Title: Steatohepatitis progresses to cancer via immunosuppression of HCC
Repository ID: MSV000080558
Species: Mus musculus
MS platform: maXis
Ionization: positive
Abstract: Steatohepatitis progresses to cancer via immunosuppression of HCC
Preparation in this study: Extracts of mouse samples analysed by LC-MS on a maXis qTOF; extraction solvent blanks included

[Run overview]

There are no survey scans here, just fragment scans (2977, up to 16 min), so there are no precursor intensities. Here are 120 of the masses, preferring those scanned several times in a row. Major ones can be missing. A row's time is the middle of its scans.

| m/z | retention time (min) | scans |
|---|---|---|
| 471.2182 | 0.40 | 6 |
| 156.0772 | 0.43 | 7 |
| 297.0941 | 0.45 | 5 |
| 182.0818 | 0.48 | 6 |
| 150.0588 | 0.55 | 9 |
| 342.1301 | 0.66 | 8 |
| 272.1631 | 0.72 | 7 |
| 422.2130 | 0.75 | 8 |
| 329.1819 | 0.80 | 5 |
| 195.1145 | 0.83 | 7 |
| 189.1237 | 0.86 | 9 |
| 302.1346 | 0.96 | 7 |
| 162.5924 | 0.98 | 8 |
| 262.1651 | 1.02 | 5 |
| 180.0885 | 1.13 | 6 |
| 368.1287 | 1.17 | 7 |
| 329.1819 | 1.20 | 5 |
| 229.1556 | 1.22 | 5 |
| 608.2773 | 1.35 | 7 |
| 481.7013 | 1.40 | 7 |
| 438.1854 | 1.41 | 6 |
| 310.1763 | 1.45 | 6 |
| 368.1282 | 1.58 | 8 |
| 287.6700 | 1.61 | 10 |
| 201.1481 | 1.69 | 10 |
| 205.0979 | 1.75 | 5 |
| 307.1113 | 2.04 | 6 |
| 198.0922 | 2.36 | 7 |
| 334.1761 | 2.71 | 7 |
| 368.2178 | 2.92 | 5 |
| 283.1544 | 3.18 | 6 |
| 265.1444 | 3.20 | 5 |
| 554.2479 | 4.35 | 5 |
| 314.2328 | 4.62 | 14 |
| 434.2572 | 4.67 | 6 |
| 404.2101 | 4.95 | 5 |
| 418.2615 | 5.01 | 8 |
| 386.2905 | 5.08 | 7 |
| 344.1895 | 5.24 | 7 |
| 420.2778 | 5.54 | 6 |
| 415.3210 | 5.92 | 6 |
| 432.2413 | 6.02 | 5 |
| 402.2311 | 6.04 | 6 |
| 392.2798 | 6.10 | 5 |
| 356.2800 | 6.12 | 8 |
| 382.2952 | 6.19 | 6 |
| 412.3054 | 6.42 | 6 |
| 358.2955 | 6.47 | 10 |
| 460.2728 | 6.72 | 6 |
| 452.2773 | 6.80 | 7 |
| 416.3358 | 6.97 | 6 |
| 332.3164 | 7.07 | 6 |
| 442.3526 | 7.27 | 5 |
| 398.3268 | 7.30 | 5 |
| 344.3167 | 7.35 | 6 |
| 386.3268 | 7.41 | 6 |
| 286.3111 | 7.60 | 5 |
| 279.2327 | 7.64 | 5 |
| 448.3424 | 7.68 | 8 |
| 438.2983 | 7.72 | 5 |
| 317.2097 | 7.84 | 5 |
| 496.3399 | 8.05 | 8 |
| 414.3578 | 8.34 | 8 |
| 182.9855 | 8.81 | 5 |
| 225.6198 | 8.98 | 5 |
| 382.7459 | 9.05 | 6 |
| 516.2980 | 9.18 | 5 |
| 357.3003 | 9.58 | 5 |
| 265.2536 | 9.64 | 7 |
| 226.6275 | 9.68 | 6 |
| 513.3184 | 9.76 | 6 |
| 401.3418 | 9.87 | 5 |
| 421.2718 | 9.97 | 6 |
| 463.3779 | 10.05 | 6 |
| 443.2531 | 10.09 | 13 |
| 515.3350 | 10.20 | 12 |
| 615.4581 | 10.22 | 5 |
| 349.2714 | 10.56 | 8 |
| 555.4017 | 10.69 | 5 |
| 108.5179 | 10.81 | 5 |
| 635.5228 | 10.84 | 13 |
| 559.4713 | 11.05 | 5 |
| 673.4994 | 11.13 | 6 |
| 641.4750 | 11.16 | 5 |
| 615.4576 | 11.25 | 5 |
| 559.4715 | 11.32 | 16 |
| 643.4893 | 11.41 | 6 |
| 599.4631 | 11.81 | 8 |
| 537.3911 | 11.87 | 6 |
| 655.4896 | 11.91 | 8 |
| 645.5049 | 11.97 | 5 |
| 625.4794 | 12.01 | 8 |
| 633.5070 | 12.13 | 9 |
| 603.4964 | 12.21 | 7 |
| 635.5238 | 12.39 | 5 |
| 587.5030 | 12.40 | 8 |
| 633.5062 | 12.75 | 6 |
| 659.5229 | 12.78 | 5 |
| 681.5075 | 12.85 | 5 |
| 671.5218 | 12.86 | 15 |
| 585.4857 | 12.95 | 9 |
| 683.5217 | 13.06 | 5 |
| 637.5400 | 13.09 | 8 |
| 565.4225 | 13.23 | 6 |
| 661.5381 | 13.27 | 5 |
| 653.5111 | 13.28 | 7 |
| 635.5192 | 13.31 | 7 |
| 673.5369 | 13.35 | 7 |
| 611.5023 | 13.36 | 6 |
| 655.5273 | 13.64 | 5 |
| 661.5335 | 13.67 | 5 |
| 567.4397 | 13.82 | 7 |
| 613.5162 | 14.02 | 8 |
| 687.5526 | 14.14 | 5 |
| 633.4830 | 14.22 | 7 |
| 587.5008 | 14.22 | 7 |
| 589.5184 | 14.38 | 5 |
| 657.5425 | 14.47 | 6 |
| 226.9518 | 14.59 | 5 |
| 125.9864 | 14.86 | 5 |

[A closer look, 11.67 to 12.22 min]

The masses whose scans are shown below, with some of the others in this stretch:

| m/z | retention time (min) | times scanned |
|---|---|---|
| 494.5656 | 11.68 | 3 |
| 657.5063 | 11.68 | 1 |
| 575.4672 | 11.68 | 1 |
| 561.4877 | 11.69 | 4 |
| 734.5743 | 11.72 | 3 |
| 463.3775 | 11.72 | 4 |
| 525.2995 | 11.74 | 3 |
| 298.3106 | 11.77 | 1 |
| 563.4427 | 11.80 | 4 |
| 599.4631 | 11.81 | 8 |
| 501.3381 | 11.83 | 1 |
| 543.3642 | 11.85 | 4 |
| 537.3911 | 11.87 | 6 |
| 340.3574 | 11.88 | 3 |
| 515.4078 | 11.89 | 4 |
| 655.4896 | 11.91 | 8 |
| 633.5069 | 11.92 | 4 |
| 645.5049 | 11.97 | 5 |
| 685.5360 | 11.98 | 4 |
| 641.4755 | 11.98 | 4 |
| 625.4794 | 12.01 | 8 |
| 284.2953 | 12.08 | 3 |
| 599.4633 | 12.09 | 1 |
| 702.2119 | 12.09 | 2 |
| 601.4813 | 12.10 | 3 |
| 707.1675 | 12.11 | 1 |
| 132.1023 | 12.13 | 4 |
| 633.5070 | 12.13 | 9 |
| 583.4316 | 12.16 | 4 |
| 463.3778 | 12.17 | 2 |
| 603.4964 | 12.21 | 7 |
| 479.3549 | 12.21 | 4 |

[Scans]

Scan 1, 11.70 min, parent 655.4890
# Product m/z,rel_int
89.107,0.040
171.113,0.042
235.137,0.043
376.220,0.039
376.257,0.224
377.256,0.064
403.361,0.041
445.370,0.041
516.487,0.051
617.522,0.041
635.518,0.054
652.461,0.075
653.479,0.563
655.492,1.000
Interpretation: Fragments with one fitting formula: 89.107 C4H13N2+.

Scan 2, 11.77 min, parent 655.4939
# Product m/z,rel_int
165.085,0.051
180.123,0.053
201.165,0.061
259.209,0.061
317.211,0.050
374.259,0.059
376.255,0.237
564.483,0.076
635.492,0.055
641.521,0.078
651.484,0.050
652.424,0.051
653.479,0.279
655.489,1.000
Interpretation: Unassigned.

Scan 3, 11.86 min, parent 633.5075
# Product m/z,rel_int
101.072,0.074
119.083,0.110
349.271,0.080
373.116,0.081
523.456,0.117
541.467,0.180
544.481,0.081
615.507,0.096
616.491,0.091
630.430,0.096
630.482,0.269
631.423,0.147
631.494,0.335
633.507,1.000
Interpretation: Ion formula probably C34H69N2O8+. A better scan would help confirm this.

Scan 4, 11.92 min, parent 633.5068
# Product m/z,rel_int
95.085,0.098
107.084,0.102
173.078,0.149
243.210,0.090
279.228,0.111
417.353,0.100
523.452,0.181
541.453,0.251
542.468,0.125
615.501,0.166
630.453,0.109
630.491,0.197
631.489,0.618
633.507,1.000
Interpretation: Ion formula probably C39H69O6+.

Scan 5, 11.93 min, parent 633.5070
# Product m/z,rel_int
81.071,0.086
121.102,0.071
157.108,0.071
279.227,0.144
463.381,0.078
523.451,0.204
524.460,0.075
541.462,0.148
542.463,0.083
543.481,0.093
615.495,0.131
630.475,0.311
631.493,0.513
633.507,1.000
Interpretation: Ion formula probably C34H69N2O8+. A better scan would help confirm this.

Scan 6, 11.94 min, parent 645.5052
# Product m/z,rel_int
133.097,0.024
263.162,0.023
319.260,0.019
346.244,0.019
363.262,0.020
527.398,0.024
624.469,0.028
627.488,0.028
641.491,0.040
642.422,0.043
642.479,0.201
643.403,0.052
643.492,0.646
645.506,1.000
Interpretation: Ion formula probably C40H69O6+. A better scan would help confirm this.

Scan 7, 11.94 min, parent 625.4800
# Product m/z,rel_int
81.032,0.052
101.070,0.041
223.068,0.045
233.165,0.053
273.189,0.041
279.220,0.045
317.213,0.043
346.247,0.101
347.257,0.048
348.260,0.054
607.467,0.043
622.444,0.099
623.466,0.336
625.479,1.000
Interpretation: Ion formula probably C40H65O5+. A better scan would help confirm this.

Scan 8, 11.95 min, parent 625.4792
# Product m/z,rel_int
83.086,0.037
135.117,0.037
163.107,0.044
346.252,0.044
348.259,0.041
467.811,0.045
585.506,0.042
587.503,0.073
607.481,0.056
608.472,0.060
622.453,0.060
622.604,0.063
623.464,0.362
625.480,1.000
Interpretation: Ion formula probably C40H65O5+. A better scan would help confirm this.

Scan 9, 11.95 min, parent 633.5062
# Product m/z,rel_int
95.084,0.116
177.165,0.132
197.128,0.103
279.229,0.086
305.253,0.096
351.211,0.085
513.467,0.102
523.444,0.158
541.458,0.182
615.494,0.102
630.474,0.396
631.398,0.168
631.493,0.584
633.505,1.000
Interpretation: Ion formula probably C34H69N2O8+. A better scan would help confirm this.

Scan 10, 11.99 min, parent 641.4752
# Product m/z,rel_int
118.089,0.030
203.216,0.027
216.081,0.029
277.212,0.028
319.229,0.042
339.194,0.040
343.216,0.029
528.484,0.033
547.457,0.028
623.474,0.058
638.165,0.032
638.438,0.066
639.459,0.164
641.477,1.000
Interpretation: Ion formula probably C40H65O6+. A better scan would help confirm this.

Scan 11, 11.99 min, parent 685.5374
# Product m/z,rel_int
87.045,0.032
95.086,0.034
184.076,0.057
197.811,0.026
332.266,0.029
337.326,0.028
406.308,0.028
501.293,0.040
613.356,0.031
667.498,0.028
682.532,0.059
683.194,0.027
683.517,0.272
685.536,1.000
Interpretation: Fragments with one fitting formula: 95.086 C7H11+.

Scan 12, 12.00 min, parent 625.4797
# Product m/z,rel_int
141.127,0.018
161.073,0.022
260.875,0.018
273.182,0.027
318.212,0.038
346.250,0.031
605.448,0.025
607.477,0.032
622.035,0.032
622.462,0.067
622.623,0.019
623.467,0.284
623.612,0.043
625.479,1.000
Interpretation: Ion formula probably C40H65O5+. A better scan would help confirm this.

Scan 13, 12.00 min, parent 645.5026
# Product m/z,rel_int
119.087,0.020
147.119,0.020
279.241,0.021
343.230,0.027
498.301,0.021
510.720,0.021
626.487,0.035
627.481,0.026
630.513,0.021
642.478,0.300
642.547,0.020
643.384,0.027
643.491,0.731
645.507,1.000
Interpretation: Ion formula probably C38H70NaO6+. A better scan would help confirm this.

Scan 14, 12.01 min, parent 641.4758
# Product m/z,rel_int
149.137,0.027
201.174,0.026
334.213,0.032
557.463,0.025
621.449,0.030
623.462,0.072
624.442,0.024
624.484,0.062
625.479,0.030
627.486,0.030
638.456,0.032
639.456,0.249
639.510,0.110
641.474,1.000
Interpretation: Ion formula probably C40H65O6+. A better scan would help confirm this.

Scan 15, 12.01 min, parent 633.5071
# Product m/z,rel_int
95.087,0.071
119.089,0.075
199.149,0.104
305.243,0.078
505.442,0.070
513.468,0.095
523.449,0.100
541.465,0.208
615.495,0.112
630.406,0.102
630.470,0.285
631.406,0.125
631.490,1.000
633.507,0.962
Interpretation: Ion formula probably C34H69N2O8+. A better scan would help confirm this.

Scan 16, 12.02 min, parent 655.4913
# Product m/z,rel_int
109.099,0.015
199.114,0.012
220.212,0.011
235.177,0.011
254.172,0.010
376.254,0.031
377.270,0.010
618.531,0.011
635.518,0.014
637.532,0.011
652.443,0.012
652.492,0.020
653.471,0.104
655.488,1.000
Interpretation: Ion formula probably C34H68N2NaO8+. This ion alone may not settle the call.

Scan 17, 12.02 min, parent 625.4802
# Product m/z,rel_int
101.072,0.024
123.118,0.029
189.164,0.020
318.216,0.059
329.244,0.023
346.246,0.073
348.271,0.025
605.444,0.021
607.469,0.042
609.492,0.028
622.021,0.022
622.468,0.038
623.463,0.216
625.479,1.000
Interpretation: Ion formula probably C40H65O5+. A better scan would help confirm this.

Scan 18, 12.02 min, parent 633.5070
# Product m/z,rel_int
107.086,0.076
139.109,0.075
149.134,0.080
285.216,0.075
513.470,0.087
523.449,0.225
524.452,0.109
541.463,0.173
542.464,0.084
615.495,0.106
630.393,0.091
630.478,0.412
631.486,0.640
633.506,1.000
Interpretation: Ion C34H69N2O8+, likely [M+H]+ of C34H68N2O8; structure open.

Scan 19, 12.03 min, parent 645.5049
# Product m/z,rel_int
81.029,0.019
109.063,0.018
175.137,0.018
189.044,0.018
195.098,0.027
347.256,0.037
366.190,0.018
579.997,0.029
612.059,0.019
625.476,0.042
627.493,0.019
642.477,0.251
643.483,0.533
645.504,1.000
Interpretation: Ion formula probably C38H70NaO6+. A better scan would help confirm this.

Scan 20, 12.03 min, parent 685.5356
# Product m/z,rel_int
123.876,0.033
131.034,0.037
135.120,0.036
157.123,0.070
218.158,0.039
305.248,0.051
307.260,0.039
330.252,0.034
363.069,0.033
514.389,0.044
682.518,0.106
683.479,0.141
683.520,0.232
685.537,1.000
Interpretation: Fragments with one fitting formula: 157.123 C9H17O2+.

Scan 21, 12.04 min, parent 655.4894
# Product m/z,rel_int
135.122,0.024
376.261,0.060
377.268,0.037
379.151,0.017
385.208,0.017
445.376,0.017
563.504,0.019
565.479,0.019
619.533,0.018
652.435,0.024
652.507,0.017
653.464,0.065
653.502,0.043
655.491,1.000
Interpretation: Ion formula probably C34H68N2NaO8+. This ion alone may not settle the call.

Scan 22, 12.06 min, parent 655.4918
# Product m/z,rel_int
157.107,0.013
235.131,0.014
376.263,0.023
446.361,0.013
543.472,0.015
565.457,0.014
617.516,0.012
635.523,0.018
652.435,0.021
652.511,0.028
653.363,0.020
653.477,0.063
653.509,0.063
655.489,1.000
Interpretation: Ion formula probably C34H68N2NaO8+. This ion alone may not settle the call.

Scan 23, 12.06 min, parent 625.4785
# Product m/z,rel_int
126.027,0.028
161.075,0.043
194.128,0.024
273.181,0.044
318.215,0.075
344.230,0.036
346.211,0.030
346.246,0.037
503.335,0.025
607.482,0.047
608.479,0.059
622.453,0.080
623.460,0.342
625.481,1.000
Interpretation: Ion formula probably C40H65O5+. A better scan would help confirm this.

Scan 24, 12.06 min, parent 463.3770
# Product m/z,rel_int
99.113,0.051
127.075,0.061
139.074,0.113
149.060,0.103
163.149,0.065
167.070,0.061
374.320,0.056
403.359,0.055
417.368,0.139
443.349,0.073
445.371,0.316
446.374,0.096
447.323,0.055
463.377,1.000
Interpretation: Ion formula probably C29H51O4+.

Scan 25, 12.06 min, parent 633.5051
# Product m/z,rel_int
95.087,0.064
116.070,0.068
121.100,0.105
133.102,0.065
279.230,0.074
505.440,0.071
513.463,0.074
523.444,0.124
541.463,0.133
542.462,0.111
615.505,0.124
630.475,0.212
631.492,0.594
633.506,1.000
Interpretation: Ion formula probably C34H69N2O8+. A better scan would help confirm this.

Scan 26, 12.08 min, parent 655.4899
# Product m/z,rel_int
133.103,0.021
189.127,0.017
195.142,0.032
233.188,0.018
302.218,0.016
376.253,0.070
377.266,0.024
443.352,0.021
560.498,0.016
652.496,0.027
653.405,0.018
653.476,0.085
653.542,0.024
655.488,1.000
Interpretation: Ion formula probably C34H68N2NaO8+. This ion alone may not settle the call.

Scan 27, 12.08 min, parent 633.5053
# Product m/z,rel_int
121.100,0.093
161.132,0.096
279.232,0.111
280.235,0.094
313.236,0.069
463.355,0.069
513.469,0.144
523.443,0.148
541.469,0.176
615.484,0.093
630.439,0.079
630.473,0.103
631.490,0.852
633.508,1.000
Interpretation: Ion formula probably C34H69N2O8+. A better scan would help confirm this.

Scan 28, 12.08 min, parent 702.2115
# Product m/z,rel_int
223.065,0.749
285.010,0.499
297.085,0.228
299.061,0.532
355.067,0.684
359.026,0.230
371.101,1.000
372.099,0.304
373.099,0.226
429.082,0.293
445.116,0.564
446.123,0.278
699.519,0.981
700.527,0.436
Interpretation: Reads as siloxane background ion. Estimated probability 0.95.

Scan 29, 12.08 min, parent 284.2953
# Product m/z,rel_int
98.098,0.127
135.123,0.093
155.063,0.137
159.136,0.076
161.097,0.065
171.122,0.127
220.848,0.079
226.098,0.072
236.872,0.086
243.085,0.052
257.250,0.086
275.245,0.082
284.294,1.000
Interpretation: Ion formula probably C18H38NO+.

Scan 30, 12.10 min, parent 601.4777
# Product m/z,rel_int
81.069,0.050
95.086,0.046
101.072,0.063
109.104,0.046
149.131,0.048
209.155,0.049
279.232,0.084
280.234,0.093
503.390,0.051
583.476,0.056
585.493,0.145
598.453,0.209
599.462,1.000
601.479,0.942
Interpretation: Fragments with one fitting formula: 101.072 C4H9N2O+. Candidate ion formulas, none certain: C33H65N2O7+ 0.12.

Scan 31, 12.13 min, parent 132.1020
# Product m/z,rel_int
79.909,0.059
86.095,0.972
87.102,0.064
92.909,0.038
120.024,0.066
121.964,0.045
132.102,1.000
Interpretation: Composition C6H14NO2+; not identified further. A better scan would help confirm this.

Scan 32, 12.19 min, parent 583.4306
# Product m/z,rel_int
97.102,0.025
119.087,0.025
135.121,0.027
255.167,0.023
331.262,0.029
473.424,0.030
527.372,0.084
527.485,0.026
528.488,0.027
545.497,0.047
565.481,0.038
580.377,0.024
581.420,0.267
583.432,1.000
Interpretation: Fragments with one fitting formula: 97.102 C7H13+. Candidate ion formulas, none certain: C32H59N2O7+ 0.09.

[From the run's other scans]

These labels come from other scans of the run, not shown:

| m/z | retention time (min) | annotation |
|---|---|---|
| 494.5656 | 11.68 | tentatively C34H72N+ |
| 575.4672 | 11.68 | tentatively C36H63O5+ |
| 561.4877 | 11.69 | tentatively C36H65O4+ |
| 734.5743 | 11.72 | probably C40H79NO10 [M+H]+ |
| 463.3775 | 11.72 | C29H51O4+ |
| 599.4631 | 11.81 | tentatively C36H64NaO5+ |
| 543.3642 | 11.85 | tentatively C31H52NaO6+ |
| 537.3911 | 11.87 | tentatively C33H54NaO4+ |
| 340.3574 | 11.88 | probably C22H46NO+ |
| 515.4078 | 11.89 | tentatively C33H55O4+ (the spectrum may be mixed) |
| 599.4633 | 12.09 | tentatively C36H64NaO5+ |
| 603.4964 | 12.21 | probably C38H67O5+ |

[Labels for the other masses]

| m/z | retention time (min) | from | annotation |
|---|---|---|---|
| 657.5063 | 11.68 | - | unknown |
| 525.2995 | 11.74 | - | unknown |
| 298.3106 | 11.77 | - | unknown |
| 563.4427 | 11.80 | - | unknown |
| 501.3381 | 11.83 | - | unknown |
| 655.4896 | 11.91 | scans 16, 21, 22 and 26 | tentatively C34H68N2NaO8+ |
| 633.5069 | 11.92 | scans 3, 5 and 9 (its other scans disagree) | tentatively C34H69N2O8+ |
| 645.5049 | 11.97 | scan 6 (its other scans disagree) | tentatively C40H69O6+ |
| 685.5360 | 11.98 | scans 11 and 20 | unknown |
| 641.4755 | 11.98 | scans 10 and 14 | tentatively C40H65O6+ |
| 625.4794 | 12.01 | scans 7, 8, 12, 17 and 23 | tentatively C40H65O5+ |
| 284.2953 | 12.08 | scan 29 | tentatively C18H38NO+ |
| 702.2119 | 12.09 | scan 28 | probably a siloxane background ion |
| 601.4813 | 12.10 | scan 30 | unknown |
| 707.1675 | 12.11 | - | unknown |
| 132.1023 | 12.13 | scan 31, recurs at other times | probably C6H14NO2+ (perhaps background, or a peak's tail) |
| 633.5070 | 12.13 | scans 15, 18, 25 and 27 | probably C34H68N2O8 [M+H]+ |
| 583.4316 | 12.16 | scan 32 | unknown |
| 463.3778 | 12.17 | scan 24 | tentatively C29H51O4+ |
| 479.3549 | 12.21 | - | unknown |